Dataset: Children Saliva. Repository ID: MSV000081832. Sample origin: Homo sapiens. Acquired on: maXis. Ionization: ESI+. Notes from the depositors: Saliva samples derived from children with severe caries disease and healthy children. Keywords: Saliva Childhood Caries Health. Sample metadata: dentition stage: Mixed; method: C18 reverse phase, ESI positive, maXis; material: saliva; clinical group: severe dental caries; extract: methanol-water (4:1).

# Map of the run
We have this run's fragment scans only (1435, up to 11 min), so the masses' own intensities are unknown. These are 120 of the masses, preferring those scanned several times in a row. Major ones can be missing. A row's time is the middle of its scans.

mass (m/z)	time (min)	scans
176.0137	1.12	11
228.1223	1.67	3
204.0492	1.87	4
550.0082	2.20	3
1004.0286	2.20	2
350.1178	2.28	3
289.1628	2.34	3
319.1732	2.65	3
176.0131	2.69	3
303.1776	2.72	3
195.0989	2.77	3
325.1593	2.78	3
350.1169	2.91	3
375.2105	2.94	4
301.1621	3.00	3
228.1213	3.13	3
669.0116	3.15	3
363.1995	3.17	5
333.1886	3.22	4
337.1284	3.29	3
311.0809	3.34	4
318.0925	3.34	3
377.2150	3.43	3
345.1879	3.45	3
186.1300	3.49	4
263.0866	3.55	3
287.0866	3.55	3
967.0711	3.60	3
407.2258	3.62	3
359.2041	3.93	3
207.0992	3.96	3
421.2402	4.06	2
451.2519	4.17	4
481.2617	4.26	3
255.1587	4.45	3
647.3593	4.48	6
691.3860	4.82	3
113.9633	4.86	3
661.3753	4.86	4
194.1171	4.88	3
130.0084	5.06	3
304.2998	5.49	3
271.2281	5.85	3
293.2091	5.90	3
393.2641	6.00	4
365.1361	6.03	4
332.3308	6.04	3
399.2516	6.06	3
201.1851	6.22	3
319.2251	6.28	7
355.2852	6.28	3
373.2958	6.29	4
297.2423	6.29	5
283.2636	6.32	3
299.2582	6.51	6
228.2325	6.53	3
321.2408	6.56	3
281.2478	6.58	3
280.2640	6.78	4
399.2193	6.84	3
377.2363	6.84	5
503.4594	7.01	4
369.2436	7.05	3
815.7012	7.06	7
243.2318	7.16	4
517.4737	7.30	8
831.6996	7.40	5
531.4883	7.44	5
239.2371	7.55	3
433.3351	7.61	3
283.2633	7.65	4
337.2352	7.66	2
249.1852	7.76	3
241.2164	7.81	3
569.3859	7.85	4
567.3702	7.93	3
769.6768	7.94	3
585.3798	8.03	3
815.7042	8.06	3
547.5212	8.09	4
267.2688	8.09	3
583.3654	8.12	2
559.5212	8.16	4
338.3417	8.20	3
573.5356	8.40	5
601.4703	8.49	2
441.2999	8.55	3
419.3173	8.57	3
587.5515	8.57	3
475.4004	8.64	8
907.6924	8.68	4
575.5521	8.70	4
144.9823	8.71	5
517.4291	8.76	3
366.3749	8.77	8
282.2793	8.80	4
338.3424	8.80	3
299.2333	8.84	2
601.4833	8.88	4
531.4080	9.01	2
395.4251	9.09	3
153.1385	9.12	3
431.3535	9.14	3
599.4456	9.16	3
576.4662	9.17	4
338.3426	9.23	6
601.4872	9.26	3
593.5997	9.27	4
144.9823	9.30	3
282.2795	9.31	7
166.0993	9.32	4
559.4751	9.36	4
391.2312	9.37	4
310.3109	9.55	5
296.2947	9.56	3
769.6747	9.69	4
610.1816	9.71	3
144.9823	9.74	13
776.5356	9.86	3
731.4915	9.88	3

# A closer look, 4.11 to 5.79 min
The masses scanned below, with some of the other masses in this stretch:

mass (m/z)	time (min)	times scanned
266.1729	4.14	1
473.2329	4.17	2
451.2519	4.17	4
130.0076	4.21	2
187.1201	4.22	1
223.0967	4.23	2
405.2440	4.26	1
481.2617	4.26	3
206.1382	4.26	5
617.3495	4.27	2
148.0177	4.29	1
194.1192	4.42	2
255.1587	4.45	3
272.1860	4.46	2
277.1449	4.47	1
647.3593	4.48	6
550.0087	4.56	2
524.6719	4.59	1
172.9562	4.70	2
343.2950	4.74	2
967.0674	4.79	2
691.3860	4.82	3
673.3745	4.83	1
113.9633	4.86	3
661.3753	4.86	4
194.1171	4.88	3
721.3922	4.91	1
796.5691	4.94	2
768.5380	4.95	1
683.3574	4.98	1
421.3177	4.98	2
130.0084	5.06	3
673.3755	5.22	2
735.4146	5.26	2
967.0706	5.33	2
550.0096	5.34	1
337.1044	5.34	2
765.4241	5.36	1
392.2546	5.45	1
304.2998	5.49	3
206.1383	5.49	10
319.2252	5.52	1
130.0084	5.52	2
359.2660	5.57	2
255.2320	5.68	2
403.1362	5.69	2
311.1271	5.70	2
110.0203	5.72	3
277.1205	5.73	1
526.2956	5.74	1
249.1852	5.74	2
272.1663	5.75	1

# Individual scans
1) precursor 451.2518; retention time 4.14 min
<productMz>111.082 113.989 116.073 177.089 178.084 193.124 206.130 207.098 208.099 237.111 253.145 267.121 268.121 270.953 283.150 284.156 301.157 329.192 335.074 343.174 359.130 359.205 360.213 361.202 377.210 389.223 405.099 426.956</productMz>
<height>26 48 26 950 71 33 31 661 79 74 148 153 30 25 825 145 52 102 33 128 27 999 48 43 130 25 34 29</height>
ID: Ion formula probably C17H35N6O8+.
Chance of each structure for C17H34N6O8 [M+H]+:
- 17% COCOCN(COC)c1nc(N(COC)COC)nc(N(COC)COCOC)n1
- 83% not listed
Annotated peaks:
- 177.089: C7H9N6+
- 237.111: C13H17O4+
- 283.150: C10H23N2O7+
- 343.174: C15H25N3O6+•
- 359.205: C14H27N6O5+
- 360.213: C16H30N3O6+
- 361.202: C10H29N6O8+

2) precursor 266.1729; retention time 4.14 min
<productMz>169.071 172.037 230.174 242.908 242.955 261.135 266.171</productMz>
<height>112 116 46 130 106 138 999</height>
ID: Ion formula C13H25NNaO3+; adduct and structure open. This ion alone may not settle the call.

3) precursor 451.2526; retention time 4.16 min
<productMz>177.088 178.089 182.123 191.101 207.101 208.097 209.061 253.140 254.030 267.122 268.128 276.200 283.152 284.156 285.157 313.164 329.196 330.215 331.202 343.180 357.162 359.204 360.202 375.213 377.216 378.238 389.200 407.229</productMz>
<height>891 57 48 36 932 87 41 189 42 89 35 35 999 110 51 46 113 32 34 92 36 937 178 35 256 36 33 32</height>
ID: Ion formula probably C17H35N6O8+.
Chance of each structure for C17H34N6O8 [M+H]+:
- 17% COCOCN(COC)c1nc(N(COC)COC)nc(N(COC)COCOC)n1
- 83% not listed
Annotated peaks:
- 207.101: C12H15O3+
- 208.097: C11H14NO3+
- 253.140: C9H21N2O6+
- 283.152: C10H23N2O7+
- 329.196: C15H27N3O5+•
- 343.180: C11H27N4O8+
- 359.204: C14H27N6O5+
- 360.202: C15H28N4O6+•
- 377.216: C14H29N6O6+

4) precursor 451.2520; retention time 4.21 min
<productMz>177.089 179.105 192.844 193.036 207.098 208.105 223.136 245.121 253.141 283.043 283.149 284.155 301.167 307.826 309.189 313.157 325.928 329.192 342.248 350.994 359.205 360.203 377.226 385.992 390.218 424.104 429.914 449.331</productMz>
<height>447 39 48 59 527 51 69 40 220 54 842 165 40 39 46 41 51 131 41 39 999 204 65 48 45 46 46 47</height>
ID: Ion formula probably C17H35N6O8+.
Chance of each structure for C17H34N6O8 [M+H]+:
- 16% COCOCN(COC)c1nc(N(COC)COC)nc(N(COC)COCOC)n1
- 84% not listed
Annotated peaks:
- 193.036: C7H5N4O3+
- 253.141: C9H21N2O6+
- 283.149: C10H23N2O7+
- 301.167: C16H21N4O2+
- 342.248: C16H32N5O3+

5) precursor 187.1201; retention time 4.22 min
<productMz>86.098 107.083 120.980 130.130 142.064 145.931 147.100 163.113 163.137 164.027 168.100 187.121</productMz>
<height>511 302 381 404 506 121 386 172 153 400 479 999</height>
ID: Ion formula probably C10H16N2Na+. This ion alone may not settle the call.

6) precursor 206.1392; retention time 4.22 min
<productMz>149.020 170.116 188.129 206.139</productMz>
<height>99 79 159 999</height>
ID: Ion formula C9H20NO4+; adduct and structure open. This scan alone may not settle the call.

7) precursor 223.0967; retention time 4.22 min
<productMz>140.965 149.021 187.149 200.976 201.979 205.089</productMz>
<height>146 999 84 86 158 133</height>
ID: Tentatively Diethyl phthalate, CCOC(=O)c1ccccc1C(=O)OCC (C12H14O4, [M+H]+). Some main peaks are unassigned, so the spectrum may be mixed.

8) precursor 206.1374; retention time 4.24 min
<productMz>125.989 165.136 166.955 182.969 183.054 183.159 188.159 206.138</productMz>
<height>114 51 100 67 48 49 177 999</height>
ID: Ion formula probably C9H20NO4+. This scan alone may not settle the call.

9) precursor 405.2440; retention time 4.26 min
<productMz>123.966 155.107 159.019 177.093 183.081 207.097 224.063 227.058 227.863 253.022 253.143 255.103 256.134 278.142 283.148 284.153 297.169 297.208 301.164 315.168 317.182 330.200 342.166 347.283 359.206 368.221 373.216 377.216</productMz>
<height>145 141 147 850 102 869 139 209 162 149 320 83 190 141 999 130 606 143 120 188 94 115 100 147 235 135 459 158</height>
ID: Ion formula probably C16H33N6O6+. This scan alone may not settle the call.
Chance of each structure for C16H32N6O6 [M+H]+:
- 24% CCOCN(COC)c1nc(N(COC)COC)nc(N(COC)COC)n1
- 76% not listed
Annotated peaks:
- 155.107: C9H15O2+
- 207.097: C7H15N2O5+
- 297.169: C14H23N3O4+•
- 317.182: C13H25N4O5+
- 377.216: C14H29N6O6+

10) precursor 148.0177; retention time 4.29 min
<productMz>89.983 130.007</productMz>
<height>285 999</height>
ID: Ion formula probably C3H6N3O2S+. This ion alone may not settle the call.
Annotated peaks:
- 130.007: C3H4N3OS+

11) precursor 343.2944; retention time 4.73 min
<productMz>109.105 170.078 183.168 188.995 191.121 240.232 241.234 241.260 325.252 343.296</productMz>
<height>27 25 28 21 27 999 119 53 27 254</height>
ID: Ion formula C19H39N2O3+; adduct and structure open. This scan alone may not settle the call.
Annotated peaks:
- 240.232: C15H30NO+
- 343.296: C19H39N2O3+ precursor

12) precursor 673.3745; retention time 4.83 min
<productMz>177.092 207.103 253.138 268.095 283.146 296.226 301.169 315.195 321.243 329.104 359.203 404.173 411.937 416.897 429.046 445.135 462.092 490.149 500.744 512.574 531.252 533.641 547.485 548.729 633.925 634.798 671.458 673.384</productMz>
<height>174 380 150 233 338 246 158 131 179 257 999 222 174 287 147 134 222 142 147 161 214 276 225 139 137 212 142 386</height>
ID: Ion formula probably C42H49N4O4+. This ion alone may not settle the call.

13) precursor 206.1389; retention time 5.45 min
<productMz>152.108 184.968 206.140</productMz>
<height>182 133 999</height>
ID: Ion C9H20NO4+, likely [M+H]+ of C9H19NO4; structure open. This scan alone may not settle the call.
Chance of each structure for C9H19NO4 [M+H]+:
- 26% Dexpanthenol, CC(C)(CO)C(O)C(=O)NCCCO
- 4% 2-(hydroxymethyl)-2-propylpiperidine-3,4,5-triol, CCCC1(CO)NCC(O)C(O)C1O
- 70% not listed
Annotated peaks:
- 152.108: C9H14NO+
- 206.140: C9H20NO4+ precursor

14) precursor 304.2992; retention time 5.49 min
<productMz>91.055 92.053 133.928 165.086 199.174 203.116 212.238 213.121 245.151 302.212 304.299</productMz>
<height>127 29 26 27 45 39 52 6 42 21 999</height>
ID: Ion formula C21H38N+; adduct and structure open.

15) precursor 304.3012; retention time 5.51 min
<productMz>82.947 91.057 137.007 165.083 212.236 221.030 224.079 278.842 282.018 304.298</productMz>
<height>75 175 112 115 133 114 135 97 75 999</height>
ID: Ion formula probably C21H38N+.

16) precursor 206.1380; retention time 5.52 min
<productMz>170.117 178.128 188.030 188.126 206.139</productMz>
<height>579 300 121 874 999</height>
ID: Ion C9H20NO4+, likely [M+H]+ of C9H19NO4; structure open.

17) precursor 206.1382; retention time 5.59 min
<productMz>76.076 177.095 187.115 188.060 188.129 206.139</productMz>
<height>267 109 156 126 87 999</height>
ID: Likely Dexpanthenol, CC(C)(CO)C(O)C(=O)NCCCO (C9H19NO4, [M+H]+).

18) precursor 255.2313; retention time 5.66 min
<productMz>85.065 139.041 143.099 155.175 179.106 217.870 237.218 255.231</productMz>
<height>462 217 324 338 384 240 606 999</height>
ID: Ion formula C16H31O2+; adduct and structure open. This scan alone may not settle the call.

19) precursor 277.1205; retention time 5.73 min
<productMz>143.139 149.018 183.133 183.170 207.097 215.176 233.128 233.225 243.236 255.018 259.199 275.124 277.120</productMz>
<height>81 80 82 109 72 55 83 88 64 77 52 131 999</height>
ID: Ion formula probably C17H18NaO2+. This ion alone may not settle the call.

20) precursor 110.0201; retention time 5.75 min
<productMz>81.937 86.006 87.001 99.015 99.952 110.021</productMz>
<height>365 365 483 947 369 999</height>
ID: Reads as inorganic or metal-containing ion. This scan alone may not settle the call.

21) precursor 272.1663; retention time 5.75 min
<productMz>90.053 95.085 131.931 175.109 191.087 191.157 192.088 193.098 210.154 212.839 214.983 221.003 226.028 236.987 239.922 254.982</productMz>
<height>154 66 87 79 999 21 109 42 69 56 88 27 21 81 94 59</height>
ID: Low-mass fragments fit 95.085 C7H11+. Formula candidates: C17H22NO2+, score 0.18. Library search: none.

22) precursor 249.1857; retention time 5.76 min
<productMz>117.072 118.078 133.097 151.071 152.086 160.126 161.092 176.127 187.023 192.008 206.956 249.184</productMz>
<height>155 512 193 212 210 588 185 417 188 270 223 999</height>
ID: Ion formula probably C16H25O2+.

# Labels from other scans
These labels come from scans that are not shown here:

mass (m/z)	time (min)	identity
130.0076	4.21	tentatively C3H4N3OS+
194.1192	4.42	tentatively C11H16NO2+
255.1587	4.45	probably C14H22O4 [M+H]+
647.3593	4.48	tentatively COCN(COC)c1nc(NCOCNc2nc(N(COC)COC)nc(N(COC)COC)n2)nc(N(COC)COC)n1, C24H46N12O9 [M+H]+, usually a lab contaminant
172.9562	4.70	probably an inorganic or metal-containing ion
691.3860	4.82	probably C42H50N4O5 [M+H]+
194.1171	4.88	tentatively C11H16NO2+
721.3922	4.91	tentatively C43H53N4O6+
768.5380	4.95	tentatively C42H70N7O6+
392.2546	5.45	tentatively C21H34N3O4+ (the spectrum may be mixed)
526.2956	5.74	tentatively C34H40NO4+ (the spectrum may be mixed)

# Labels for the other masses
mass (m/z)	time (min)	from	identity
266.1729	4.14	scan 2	probably C13H25NNaO3+
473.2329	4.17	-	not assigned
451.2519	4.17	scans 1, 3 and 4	tentatively C17H35N6O8+
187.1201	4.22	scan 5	tentatively C10H16N2Na+
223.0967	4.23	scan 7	tentatively Diethyl phthalate, C12H14O4 [M+H]+ (the spectrum may be mixed), usually a lab contaminant
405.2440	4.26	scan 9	tentatively C16H33N6O6+
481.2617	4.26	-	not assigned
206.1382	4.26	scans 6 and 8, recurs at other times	probably C9H20NO4+ (perhaps background, or a peak's tail)
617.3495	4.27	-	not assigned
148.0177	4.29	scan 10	tentatively C3H6N3O2S+
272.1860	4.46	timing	probably [M+NH4]+ of the molecule that gives 255.1587 (C14H22O4)
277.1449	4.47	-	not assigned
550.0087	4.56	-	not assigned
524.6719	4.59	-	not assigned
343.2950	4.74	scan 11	probably C19H39N2O3+
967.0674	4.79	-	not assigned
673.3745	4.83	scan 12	tentatively C42H49N4O4+
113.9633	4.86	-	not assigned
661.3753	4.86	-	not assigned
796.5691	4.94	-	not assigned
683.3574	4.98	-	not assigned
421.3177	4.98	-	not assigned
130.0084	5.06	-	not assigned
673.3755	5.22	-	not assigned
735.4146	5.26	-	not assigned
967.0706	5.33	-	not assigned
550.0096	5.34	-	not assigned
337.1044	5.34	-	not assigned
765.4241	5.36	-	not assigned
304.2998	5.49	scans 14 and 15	probably C21H38N+
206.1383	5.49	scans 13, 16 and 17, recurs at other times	likely Dexpanthenol, C9H19NO4 [M+H]+ (perhaps background, or a peak's tail)
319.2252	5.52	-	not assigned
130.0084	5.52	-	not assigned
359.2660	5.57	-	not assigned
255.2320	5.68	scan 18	probably C16H31O2+
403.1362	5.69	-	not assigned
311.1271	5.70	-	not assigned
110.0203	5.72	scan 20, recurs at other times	probably an inorganic or metal-containing ion (perhaps background, or a peak's tail)
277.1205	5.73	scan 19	tentatively C17H18NaO2+
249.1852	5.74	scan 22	tentatively C16H25O2+
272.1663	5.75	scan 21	not assigned

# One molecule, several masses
- At 4.45 min, 2 masses probably come from one molecule, C14H22O4: 255.1587 [M+H]+ and 272.1860 [M+NH4]+.